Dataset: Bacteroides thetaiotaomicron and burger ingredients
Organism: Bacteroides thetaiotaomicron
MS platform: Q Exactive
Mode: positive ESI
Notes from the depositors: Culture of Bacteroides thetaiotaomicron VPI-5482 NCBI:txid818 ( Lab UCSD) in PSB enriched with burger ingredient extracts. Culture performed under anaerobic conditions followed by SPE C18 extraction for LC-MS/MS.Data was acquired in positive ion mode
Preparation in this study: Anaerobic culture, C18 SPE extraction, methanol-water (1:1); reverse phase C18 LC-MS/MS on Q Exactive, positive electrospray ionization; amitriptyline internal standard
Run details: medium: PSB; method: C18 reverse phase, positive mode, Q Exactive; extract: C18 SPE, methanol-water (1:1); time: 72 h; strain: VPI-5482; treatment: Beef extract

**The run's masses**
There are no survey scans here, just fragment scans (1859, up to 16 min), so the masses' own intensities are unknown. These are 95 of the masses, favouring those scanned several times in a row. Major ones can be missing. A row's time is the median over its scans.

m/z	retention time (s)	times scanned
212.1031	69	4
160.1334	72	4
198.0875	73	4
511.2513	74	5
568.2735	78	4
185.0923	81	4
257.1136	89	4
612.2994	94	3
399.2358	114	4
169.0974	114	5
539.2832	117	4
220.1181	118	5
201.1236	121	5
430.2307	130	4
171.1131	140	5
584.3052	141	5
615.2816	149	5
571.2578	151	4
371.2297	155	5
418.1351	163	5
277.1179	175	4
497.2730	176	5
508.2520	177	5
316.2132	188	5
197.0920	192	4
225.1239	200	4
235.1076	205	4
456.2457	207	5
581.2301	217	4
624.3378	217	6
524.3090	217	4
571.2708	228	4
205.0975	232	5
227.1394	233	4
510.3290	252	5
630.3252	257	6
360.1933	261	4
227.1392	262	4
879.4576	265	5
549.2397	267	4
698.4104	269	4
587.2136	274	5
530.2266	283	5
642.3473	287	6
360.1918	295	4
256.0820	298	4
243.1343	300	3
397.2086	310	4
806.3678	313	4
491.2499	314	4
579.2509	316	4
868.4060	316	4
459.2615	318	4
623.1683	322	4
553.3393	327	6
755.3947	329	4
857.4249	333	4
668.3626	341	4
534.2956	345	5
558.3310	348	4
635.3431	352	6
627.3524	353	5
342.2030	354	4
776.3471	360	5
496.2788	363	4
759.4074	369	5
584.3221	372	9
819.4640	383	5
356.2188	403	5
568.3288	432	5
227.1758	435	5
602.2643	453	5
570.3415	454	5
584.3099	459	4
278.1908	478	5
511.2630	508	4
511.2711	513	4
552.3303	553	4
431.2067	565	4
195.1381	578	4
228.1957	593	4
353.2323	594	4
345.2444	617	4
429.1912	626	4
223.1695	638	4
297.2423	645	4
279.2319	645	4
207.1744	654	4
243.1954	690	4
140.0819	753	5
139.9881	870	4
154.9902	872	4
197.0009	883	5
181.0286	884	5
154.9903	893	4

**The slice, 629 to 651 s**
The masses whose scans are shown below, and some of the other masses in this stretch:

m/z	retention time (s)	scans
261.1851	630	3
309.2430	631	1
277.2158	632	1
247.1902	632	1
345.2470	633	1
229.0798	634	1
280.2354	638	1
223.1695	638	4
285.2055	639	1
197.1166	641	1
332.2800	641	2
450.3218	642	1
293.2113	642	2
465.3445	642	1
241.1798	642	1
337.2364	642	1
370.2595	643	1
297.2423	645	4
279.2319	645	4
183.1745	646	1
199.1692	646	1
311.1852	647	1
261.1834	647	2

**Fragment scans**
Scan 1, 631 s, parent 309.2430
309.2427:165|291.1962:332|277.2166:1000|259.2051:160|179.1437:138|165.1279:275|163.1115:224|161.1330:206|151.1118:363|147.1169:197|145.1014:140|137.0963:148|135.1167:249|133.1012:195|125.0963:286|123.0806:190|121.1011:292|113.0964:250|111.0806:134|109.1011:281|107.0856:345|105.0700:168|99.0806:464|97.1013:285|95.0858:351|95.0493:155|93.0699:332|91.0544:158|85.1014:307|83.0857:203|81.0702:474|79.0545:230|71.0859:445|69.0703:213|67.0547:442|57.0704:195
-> A weak lead: FA 18:3;O methyl ester, C19H32O3, [M+H]+.
Peak assignments: 57.0704: C4H9+ | 67.0547: C5H7+ | 69.0703: C5H9+ | 71.0859: C5H11+ | 79.0545: C6H7+ | 81.0702: C6H9+ | 83.0857: C6H11+ | 85.1014: C6H13+ | 91.0544: C7H7+ | 93.0699: C7H9+ | 95.0493: C6H7O+ | 95.0858: C7H11+ | 97.1013: C7H13+ | 99.0806: C6H11O+ | 105.0700: C8H9+ | 107.0856: C8H11+ | 109.1011: C8H13+ | 111.0806: C7H11O+ | 113.0964: C7H13O+ | 121.1011: C9H13+ | 123.0806: C8H11O+ | 125.0963: C8H13O+ | 133.1012: C10H13+ | 135.1167: C10H15+ | 137.0963: C9H13O+ | 145.1014: C11H13+ | 147.1169: C11H15+ | 151.1118: C10H15O+ | 161.1330: C12H17+ | 163.1115: C11H15O+ | 165.1279: C11H17O+ | 179.1437: C12H19O+ | 259.2051: C18H27O+ | 277.2166: C18H29O2+ | 309.2427: precursor

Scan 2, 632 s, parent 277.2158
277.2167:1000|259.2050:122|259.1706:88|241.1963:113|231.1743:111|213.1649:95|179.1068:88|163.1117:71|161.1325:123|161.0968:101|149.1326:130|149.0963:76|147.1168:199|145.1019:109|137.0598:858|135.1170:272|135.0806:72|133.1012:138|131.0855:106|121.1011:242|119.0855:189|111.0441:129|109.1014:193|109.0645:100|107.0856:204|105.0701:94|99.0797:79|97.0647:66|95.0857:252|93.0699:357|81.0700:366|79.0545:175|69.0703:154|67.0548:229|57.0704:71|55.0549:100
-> Composition C18H29O2+; not identified further. A better scan would help confirm this.
Peak assignments: 55.0549: C4H7+ | 57.0704: C4H9+ | 67.0548: C5H7+ | 69.0703: C5H9+ | 79.0545: C6H7+ | 81.0700: C6H9+ | 93.0699: C7H9+ | 95.0857: C7H11+ | 97.0647: C6H9O+ | 99.0797: C6H11O+ | 105.0701: C8H9+ | 107.0856: C8H11+ | 109.0645: C7H9O+ | 109.1014: C8H13+ | 111.0441: C6H7O2+ | 119.0855: C9H11+ | 121.1011: C9H13+ | 131.0855: C10H11+ | 133.1012: C10H13+ | 135.0806: C9H11O+ | 135.1170: C10H15+ | 137.0598: C8H9O2+ | 145.1019: C11H13+ | 147.1168: C11H15+ | 149.0963: C10H13O+ | 149.1326: C11H17+ | 161.0968: C11H13O+ | 161.1325: C12H17+ | 163.1117: C11H15O+ | 179.1068: C11H15O2+ | 213.1649: C16H21+ | 231.1743: C16H23O+ | 241.1963: C18H25+ | 259.2050: C18H27O+ | 277.2167: precursor

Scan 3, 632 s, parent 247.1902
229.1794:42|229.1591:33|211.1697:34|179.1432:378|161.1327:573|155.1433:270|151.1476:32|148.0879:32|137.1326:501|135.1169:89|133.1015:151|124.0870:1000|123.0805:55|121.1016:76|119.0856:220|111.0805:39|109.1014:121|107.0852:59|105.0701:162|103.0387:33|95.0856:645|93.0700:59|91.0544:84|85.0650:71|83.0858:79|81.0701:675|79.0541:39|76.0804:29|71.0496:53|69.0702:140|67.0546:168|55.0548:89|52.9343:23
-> Likely formula C13H26O4 ([M+H]+, ion C13H27O4+).
Peak assignments: 55.0548: C4H7+ | 67.0546: C5H7+ | 69.0702: C5H9+ | 71.0496: C4H7O+ | 81.0701: C6H9+ | 83.0858: C6H11+ | 85.0650: C5H9O+ | 91.0544: C7H7+ | 93.0700: C7H9+ | 95.0856: C7H11+ | 105.0701: C8H9+ | 107.0852: C8H11+ | 109.1014: C8H13+ | 119.0856: C9H11+ | 121.1016: C9H13+ | 123.0805: C8H11O+ | 133.1015: C10H13+ | 135.1169: C10H15+ | 137.1326: C10H17+ | 155.1433: C10H19O+ | 161.1327: C12H17+ | 179.1432: C12H19O+ | 229.1794: C13H25O3+

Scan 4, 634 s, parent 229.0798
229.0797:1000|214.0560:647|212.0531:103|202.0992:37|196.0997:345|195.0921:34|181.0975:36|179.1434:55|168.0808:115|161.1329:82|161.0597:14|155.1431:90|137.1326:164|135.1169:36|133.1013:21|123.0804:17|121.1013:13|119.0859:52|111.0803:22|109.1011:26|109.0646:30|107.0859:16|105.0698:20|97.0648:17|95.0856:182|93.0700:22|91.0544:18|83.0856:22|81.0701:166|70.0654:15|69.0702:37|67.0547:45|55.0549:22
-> Ion formula probably C13H13N2S+.
Peak assignments: 67.0547: C5H7+ | 69.0702: C5H9+ | 81.0701: C6H9+ | 119.0859: C9H11+ | 168.0808: C12H10N+ | 195.0921: C13H11N2+ | 196.0997: C13H12N2+• | 212.0531: C13H10NS+ | 214.0560: C12H10N2S+• | 229.0797: precursor
Candidates for C13H12N2S [M+H]+, with the chance of each: 0.12 10-methyl-3-phenothiazinamine, CN1c2ccccc2Sc2cc(N)ccc21 | 0.88 not listed

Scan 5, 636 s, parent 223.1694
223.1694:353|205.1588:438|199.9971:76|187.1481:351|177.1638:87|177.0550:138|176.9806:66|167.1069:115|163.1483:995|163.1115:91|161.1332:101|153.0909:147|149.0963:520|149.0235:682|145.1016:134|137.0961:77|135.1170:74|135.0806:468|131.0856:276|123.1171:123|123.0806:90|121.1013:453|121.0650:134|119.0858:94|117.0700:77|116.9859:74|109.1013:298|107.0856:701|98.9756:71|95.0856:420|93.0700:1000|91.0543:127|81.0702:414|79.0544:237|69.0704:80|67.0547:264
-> Composition C14H23O2+; not identified further.
Peak assignments: 67.0547: C5H7+ | 69.0704: C5H9+ | 79.0544: C6H7+ | 81.0702: C6H9+ | 91.0543: C7H7+ | 93.0700: C7H9+ | 95.0856: C7H11+ | 107.0856: C8H11+ | 109.1013: C8H13+ | 117.0700: C9H9+ | 119.0858: C9H11+ | 121.0650: C8H9O+ | 121.1013: C9H13+ | 123.0806: C8H11O+ | 123.1171: C9H15+ | 135.0806: C9H11O+ | 135.1170: C10H15+ | 137.0961: C9H13O+ | 145.1016: C11H13+ | 149.0963: C10H13O+ | 153.0909: C9H13O2+ | 161.1332: C12H17+ | 163.1115: C11H15O+ | 163.1483: C12H19+ | 167.1069: C10H15O2+ | 177.1638: C13H21+ | 187.1481: C14H19+ | 205.1588: C14H21O+ | 223.1694: precursor

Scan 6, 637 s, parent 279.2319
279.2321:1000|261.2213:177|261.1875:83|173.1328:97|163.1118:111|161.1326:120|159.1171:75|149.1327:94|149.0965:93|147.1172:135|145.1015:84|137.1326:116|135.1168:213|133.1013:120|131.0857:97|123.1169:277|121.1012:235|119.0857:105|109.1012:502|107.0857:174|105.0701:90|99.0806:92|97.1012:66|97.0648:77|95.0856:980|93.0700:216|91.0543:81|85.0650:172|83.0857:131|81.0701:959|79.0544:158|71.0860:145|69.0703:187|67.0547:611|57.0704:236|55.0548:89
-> Composition C18H31O2+; not identified further. Class: Fatty Acyls. Possibly formed in the source.
Peak assignments: 55.0548: C4H7+ | 57.0704: C4H9+ | 67.0547: C5H7+ | 69.0703: C5H9+ | 71.0860: C5H11+ | 79.0544: C6H7+ | 81.0701: C6H9+ | 83.0857: C6H11+ | 85.0650: C5H9O+ | 91.0543: C7H7+ | 93.0700: C7H9+ | 95.0856: C7H11+ | 97.0648: C6H9O+ | 97.1012: C7H13+ | 99.0806: C6H11O+ | 105.0701: C8H9+ | 107.0857: C8H11+ | 109.1012: C8H13+ | 119.0857: C9H11+ | 121.1012: C9H13+ | 123.1169: C9H15+ | 131.0857: C10H11+ | 133.1013: C10H13+ | 135.1168: C10H15+ | 137.1326: C10H17+ | 145.1015: C11H13+ | 147.1172: C11H15+ | 149.0965: C10H13O+ | 149.1327: C11H17+ | 161.1326: C12H17+ | 163.1118: C11H15O+ | 261.2213: C18H29O+ | 279.2321: precursor

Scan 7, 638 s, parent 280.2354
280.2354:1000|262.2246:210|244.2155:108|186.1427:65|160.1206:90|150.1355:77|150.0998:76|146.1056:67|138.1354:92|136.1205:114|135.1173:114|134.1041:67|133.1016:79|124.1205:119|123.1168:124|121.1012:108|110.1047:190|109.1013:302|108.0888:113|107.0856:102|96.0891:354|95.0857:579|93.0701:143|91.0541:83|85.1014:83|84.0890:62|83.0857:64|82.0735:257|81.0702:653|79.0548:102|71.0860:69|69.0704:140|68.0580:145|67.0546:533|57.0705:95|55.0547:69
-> Composition C18H31O2+; not identified further. Class: Fatty Acyls. What was isolated is the M+1 isotope of that ion.

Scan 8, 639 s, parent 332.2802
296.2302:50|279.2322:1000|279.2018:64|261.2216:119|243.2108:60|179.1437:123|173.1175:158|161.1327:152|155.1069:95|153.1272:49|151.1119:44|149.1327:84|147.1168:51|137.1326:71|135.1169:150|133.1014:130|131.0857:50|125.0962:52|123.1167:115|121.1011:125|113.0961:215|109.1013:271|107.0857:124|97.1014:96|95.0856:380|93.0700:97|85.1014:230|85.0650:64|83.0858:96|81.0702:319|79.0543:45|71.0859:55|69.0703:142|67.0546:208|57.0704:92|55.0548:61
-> Likely formula C18H34O4 ([M+NH4]+, ion C18H38NO4+).
Peak assignments: 55.0548: C4H7+ | 57.0704: C4H9+ | 67.0546: C5H7+ | 69.0703: C5H9+ | 71.0859: C5H11+ | 79.0543: C6H7+ | 81.0702: C6H9+ | 83.0858: C6H11+ | 85.0650: C5H9O+ | 85.1014: C6H13+ | 93.0700: C7H9+ | 95.0856: C7H11+ | 97.1014: C7H13+ | 107.0857: C8H11+ | 109.1013: C8H13+ | 113.0961: C7H13O+ | 121.1011: C9H13+ | 123.1167: C9H15+ | 125.0962: C8H13O+ | 131.0857: C10H11+ | 133.1014: C10H13+ | 135.1169: C10H15+ | 137.1326: C10H17+ | 147.1168: C11H15+ | 149.1327: C11H17+ | 151.1119: C10H15O+ | 153.1272: C10H17O+ | 155.1069: C9H15O2+ | 161.1327: C12H17+ | 173.1175: C9H17O3+ | 179.1437: C12H19O+ | 243.2108: C18H27+ | 261.2216: C18H29O+ | 279.2322: C18H31O2+

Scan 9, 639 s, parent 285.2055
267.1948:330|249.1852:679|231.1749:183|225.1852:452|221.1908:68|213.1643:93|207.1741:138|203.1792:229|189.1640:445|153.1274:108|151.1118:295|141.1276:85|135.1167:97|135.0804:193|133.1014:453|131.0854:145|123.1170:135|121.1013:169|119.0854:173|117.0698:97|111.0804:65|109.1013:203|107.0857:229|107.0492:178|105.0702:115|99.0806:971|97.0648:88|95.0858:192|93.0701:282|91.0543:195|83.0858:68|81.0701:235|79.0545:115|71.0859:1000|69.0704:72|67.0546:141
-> Composition C16H29O4+; not identified further.
Peak assignments: 67.0546: C5H7+ | 69.0704: C5H9+ | 71.0859: C5H11+ | 79.0545: C6H7+ | 81.0701: C6H9+ | 83.0858: C6H11+ | 91.0543: C7H7+ | 93.0701: C7H9+ | 95.0858: C7H11+ | 97.0648: C6H9O+ | 99.0806: C6H11O+ | 105.0702: C8H9+ | 107.0492: C7H7O+ | 107.0857: C8H11+ | 109.1013: C8H13+ | 111.0804: C7H11O+ | 117.0698: C9H9+ | 119.0854: C9H11+ | 121.1013: C9H13+ | 123.1170: C9H15+ | 131.0854: C10H11+ | 133.1014: C10H13+ | 135.0804: C9H11O+ | 135.1167: C10H15+ | 141.1276: C9H17O+ | 151.1118: C10H15O+ | 153.1274: C10H17O+ | 189.1640: C14H21+ | 203.1792: C15H23+ | 207.1741: C14H23O+ | 213.1643: C16H21+ | 221.1908: C15H25O+ | 225.1852: C14H25O2+ | 231.1749: C16H23O+ | 249.1852: C16H25O2+ | 267.1948: C16H27O3+

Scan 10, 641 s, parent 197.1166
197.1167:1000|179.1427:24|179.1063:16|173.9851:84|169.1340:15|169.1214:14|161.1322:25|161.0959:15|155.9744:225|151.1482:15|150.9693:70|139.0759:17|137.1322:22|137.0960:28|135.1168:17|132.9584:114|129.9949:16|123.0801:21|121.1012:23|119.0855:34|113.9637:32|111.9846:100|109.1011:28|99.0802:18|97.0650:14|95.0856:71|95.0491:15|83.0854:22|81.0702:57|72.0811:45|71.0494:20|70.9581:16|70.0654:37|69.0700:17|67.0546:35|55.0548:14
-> Mass differences fit C2H4O2 to 137.0960. Low-mass fragments fit 137.1322 C10H17+, 135.1168 C10H15+, 121.1012 C9H13+, 119.0855 C9H11+, 109.1011 C8H13+, 97.0650 C6H9O+, 95.0856 C7H11+, 83.0854 C6H11+, 81.0702 C6H9+, 72.0811 C4H10N+, 71.0494 C4H7O+, 69.0700 C5H9+, 67.0546 C5H7+, 55.0548 C4H7+. No confident formula. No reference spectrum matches.

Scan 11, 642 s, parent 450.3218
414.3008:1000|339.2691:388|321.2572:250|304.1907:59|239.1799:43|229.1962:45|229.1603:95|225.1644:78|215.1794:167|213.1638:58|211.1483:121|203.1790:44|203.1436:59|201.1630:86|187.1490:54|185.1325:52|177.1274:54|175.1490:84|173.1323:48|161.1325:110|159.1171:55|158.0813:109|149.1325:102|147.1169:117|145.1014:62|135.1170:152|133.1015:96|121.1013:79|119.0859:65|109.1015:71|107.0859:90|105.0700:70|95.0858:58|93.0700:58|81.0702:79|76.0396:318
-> [M+H]+ of C26H43NO5: Glycoursodeoxycholic acid, CC(CCC(=O)NCC(=O)O)C1CCC2C3C(O)CC4CC(O)CCC4(C)C3CCC12C, or an isomer much like it. Class: Steroids and steroid derivatives.
Peak assignments: 76.0396: C2H6NO2+ | 81.0702: C6H9+ | 93.0700: C7H9+ | 95.0858: C7H11+ | 105.0700: C8H9+ | 107.0859: C8H11+ | 109.1015: C8H13+ | 119.0859: C9H11+ | 121.1013: C9H13+ | 133.1015: C10H13+ | 135.1170: C10H15+ | 145.1014: C11H13+ | 147.1169: C11H15+ | 149.1325: C11H17+ | 158.0813: C7H12NO3+ | 159.1171: C12H15+ | 161.1325: C12H17+ | 173.1323: C13H17+ | 175.1490: C13H19+ | 177.1274: C12H17O+ | 185.1325: C14H17+ | 187.1490: C14H19+ | 201.1630: C15H21+ | 203.1436: C14H19O+ | 203.1790: C15H23+ | 211.1483: C16H19+ | 213.1638: C16H21+ | 215.1794: C16H23+ | 225.1644: C17H21+ | 229.1962: C17H25+ | 239.1799: C18H23+ | 304.1907: C18H26NO3+ | 321.2572: C24H33+ | 339.2691: C24H35O+ | 414.3008: C26H40NO3+

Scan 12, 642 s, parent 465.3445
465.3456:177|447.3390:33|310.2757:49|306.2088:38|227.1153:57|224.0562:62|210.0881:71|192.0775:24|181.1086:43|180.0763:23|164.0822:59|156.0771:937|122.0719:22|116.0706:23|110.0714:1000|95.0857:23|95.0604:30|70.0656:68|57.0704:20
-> [M+H]+ of C25H44N4O4; a weak lead is CCCCCCCCCCCCCCCC(=O)NCCC(=O)NC(Cc1cnc[nH]1)C(=O)O or something close to it.
Peak assignments: 70.0656: C4H8N+ | 110.0714: C5H8N3+ | 156.0771: C6H10N3O2+ | 164.0822: C8H10N3O+ | 181.1086: C8H13N4O+ | 210.0881: C9H12N3O3+ | 310.2757: C19H36NO2+ | 465.3456: precursor

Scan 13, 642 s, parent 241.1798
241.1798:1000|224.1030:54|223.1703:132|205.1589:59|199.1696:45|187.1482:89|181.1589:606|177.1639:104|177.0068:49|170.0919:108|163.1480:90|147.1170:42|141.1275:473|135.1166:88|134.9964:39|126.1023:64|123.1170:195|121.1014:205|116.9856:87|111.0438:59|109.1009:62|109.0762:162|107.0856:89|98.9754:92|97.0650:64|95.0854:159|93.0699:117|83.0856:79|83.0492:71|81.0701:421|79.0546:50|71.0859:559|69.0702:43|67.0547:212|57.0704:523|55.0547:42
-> Composition C14H25O3+; not identified further.
Peak assignments: 55.0547: C4H7+ | 57.0704: C4H9+ | 67.0547: C5H7+ | 69.0702: C5H9+ | 71.0859: C5H11+ | 79.0546: C6H7+ | 81.0701: C6H9+ | 83.0492: C5H7O+ | 83.0856: C6H11+ | 93.0699: C7H9+ | 95.0854: C7H11+ | 97.0650: C6H9O+ | 107.0856: C8H11+ | 109.1009: C8H13+ | 111.0438: C6H7O2+ | 121.1014: C9H13+ | 123.1170: C9H15+ | 135.1166: C10H15+ | 141.1275: C9H17O+ | 147.1170: C11H15+ | 163.1480: C12H19+ | 177.1639: C13H21+ | 181.1589: C12H21O+ | 187.1482: C14H19+ | 199.1696: C12H23O2+ | 205.1589: C14H21O+ | 223.1703: C14H23O2+ | 241.1798: precursor
Candidates for C14H26O4 [M+H-H2O]+, with the chance of each: 0.09 CCCCCCCCC(=O)CCC(O)CC(=O)O (in silico) | 0.04 6-hydroxy-4-oxotetradecanoic acid, CCCCCCCCC(O)CC(=O)CCC(=O)O | 0.87 not listed

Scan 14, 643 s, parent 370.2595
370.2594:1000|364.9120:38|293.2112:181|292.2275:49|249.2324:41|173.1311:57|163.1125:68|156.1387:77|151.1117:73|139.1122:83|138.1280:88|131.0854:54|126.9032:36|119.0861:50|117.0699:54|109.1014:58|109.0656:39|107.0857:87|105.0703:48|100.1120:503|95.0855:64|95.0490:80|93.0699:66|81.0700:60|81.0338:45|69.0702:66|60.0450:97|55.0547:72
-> Ion formula probably C20H36NO5+.
Peak assignments: 55.0547: C4H7+ | 60.0450: C2H6NO+ | 69.0702: C5H9+ | 81.0338: C5H5O+ | 81.0700: C6H9+ | 93.0699: C7H9+ | 95.0490: C6H7O+ | 95.0855: C7H11+ | 100.1120: C6H14N+ | 105.0703: C8H9+ | 107.0857: C8H11+ | 109.0656: C7H9O+ | 109.1014: C8H13+ | 117.0699: C9H9+ | 119.0861: C9H11+ | 131.0854: C10H11+ | 138.1280: C9H16N+ | 139.1122: C9H15O+ | 151.1117: C10H15O+ | 156.1387: C9H18NO+ | 163.1125: C11H15O+ | 292.2275: C18H30NO2+ | 293.2112: C18H29O3+ | 370.2594: precursor

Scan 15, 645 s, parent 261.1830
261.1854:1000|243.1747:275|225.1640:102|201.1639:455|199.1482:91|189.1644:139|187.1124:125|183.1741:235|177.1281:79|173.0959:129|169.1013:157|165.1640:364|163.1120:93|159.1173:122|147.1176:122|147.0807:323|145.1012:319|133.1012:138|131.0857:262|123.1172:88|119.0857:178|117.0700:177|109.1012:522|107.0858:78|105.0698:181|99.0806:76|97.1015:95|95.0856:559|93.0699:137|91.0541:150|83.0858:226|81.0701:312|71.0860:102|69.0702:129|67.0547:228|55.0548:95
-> Ion formula probably C17H25O2+.
Peak assignments: 55.0548: C4H7+ | 67.0547: C5H7+ | 69.0702: C5H9+ | 71.0860: C5H11+ | 81.0701: C6H9+ | 83.0858: C6H11+ | 91.0541: C7H7+ | 93.0699: C7H9+ | 95.0856: C7H11+ | 97.1015: C7H13+ | 99.0806: C6H11O+ | 105.0698: C8H9+ | 107.0858: C8H11+ | 109.1012: C8H13+ | 117.0700: C9H9+ | 119.0857: C9H11+ | 123.1172: C9H15+ | 131.0857: C10H11+ | 133.1012: C10H13+ | 145.1012: C11H13+ | 147.0807: C10H11O+ | 147.1176: C11H15+ | 159.1173: C12H15+ | 163.1120: C11H15O+ | 165.1640: C12H21+ | 173.0959: C12H13O+ | 177.1281: C12H17O+ | 187.1124: C13H15O+ | 189.1644: C14H21+ | 199.1482: C15H19+ | 201.1639: C15H21+ | 225.1640: C17H21+ | 243.1747: C17H23O+ | 261.1854: precursor

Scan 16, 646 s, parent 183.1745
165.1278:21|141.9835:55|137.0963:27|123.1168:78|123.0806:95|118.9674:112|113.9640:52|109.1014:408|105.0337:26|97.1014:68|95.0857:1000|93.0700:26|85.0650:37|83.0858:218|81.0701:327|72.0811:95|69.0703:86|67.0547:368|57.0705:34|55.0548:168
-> Composition C12H23O+; not identified further.
Peak assignments: 55.0548: C4H7+ | 67.0547: C5H7+ | 69.0703: C5H9+ | 81.0701: C6H9+ | 83.0858: C6H11+ | 95.0857: C7H11+ | 97.1014: C7H13+ | 109.1014: C8H13+ | 123.1168: C9H15+

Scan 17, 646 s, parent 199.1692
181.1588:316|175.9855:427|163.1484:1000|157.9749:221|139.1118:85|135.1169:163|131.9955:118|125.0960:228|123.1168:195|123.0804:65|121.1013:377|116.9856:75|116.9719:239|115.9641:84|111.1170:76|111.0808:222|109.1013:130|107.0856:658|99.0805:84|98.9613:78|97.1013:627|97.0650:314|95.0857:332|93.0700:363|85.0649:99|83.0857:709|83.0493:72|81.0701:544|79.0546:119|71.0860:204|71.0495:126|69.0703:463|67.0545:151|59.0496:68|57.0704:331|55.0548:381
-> Composition C12H23O2+; not identified further.
Peak assignments: 55.0548: C4H7+ | 57.0704: C4H9+ | 59.0496: C3H7O+ | 67.0545: C5H7+ | 69.0703: C5H9+ | 71.0495: C4H7O+ | 71.0860: C5H11+ | 79.0546: C6H7+ | 81.0701: C6H9+ | 83.0493: C5H7O+ | 83.0857: C6H11+ | 85.0649: C5H9O+ | 93.0700: C7H9+ | 95.0857: C7H11+ | 97.0650: C6H9O+ | 97.1013: C7H13+ | 99.0805: C6H11O+ | 107.0856: C8H11+ | 109.1013: C8H13+ | 111.0808: C7H11O+ | 111.1170: C8H15+ | 121.1013: C9H13+ | 123.1168: C9H15+ | 125.0960: C8H13O+ | 135.1169: C10H15+ | 139.1118: C9H15O+ | 163.1484: C12H19+ | 181.1588: C12H21O+
Candidates, with the chance of each: 0.09 5-Dodecanolide, CCCCCCCC1CCCC(=O)O1 as [M+H]+ | 0.06 3-hydroxylauric acid, CCCCCCCCCC(O)CC(=O)O as [M+H-H2O]+ | 0.04 12-Hydroxy lauric acid, O=C(O)CCCCCCCCCCCO as [M+H-H2O]+ | 0.81 not listed

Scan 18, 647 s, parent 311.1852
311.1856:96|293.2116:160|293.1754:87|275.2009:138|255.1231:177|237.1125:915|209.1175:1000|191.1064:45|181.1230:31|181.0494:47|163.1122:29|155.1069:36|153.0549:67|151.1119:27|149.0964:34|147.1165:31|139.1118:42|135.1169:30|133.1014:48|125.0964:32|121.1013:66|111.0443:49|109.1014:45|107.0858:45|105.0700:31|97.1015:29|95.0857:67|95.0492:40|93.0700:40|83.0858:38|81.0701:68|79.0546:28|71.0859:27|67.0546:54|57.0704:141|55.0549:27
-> Likely formula C17H26O5 ([M+H]+, ion C17H27O5+).
Peak assignments: 57.0704: C4H9+ | 67.0546: C5H7+ | 81.0701: C6H9+ | 93.0700: C7H9+ | 95.0492: C6H7O+ | 95.0857: C7H11+ | 107.0858: C8H11+ | 109.1014: C8H13+ | 111.0443: C6H7O2+ | 121.1013: C9H13+ | 133.1014: C10H13+ | 139.1118: C9H15O+ | 153.0549: C8H9O3+ | 181.0494: C9H9O4+ | 191.1064: C12H15O2+ | 209.1175: C12H17O3+ | 237.1125: C13H17O4+ | 255.1231: C13H19O5+ | 293.1754: C17H25O4+ | 311.1856: precursor

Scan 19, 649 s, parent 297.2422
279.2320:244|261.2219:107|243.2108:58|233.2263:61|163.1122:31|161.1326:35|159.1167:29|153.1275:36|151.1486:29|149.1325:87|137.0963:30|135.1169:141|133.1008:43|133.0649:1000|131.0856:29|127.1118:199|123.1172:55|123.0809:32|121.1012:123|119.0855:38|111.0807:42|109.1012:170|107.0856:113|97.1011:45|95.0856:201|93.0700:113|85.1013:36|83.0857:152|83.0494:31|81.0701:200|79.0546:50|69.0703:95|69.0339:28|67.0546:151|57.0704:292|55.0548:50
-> Elutes with scan 8, and the two masses fit one molecule, C18H34O4, as [M+NH4]+ there and [M+H-H2O]+ here. The ion is then C18H33O3+.
Peak assignments: 55.0548: C4H7+ | 57.0704: C4H9+ | 67.0546: C5H7+ | 69.0703: C5H9+ | 79.0546: C6H7+ | 81.0701: C6H9+ | 83.0857: C6H11+ | 93.0700: C7H9+ | 95.0856: C7H11+ | 97.1011: C7H13+ | 107.0856: C8H11+ | 109.1012: C8H13+ | 111.0807: C7H11O+ | 121.1012: C9H13+ | 123.1172: C9H15+ | 127.1118: C8H15O+ | 133.0649: C9H9O+ | 133.1008: C10H13+ | 135.1169: C10H15+ | 149.1325: C11H17+ | 233.2263: C17H29+ | 243.2108: C18H27+ | 261.2219: C18H29O+ | 279.2320: C18H31O2+

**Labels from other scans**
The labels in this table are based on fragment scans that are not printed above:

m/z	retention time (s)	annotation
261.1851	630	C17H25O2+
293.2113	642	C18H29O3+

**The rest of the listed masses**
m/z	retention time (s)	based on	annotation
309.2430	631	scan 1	tentatively FA 18:3;O methyl ester, C19H32O3 [M+H]+
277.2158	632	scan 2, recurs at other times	probably C18H29O2+ (perhaps background, or a peak's tail)
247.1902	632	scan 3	probably C13H26O4 [M+H]+
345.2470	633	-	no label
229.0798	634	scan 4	tentatively C13H13N2S+
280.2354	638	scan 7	perhaps an isotope peak of C18H31O2+
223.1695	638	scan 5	C14H23O2+
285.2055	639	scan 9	C16H29O4+
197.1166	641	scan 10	no label
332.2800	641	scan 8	probably C18H34O4 [M+NH4]+
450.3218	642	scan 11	Glycoursodeoxycholic acid or an isomer, C26H43NO5 [M+H]+
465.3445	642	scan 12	tentatively CCCCCCCCCCCCCCCC(=O)NCCC(=O)NC(Cc1cnc[nH]1)C(=O)O or an isomer, C25H44N4O4 [M+H]+
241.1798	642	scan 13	C14H25O3+
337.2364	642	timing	probably [M+Na]+ of the molecule that gives 332.2800 (C18H34O4)
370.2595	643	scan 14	tentatively C20H36NO5+
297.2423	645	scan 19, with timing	probably [M+H-H2O]+ of the molecule that gives 332.2800 (C18H34O4)
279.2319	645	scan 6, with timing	probably [M+H-2H2O]+ of the molecule that gives 332.2800 (C18H34O4)
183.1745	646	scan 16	C12H23O+
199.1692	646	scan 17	C12H23O2+
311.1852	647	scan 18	probably C17H26O5 [M+H]+
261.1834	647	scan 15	tentatively C17H25O2+

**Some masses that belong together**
- At 641 s, 4 masses probably come from one molecule, C18H34O4: 332.2800 [M+NH4]+, 337.2364 [M+Na]+, 297.2423 [M+H-H2O]+ and 279.2319 [M+H-2H2O]+.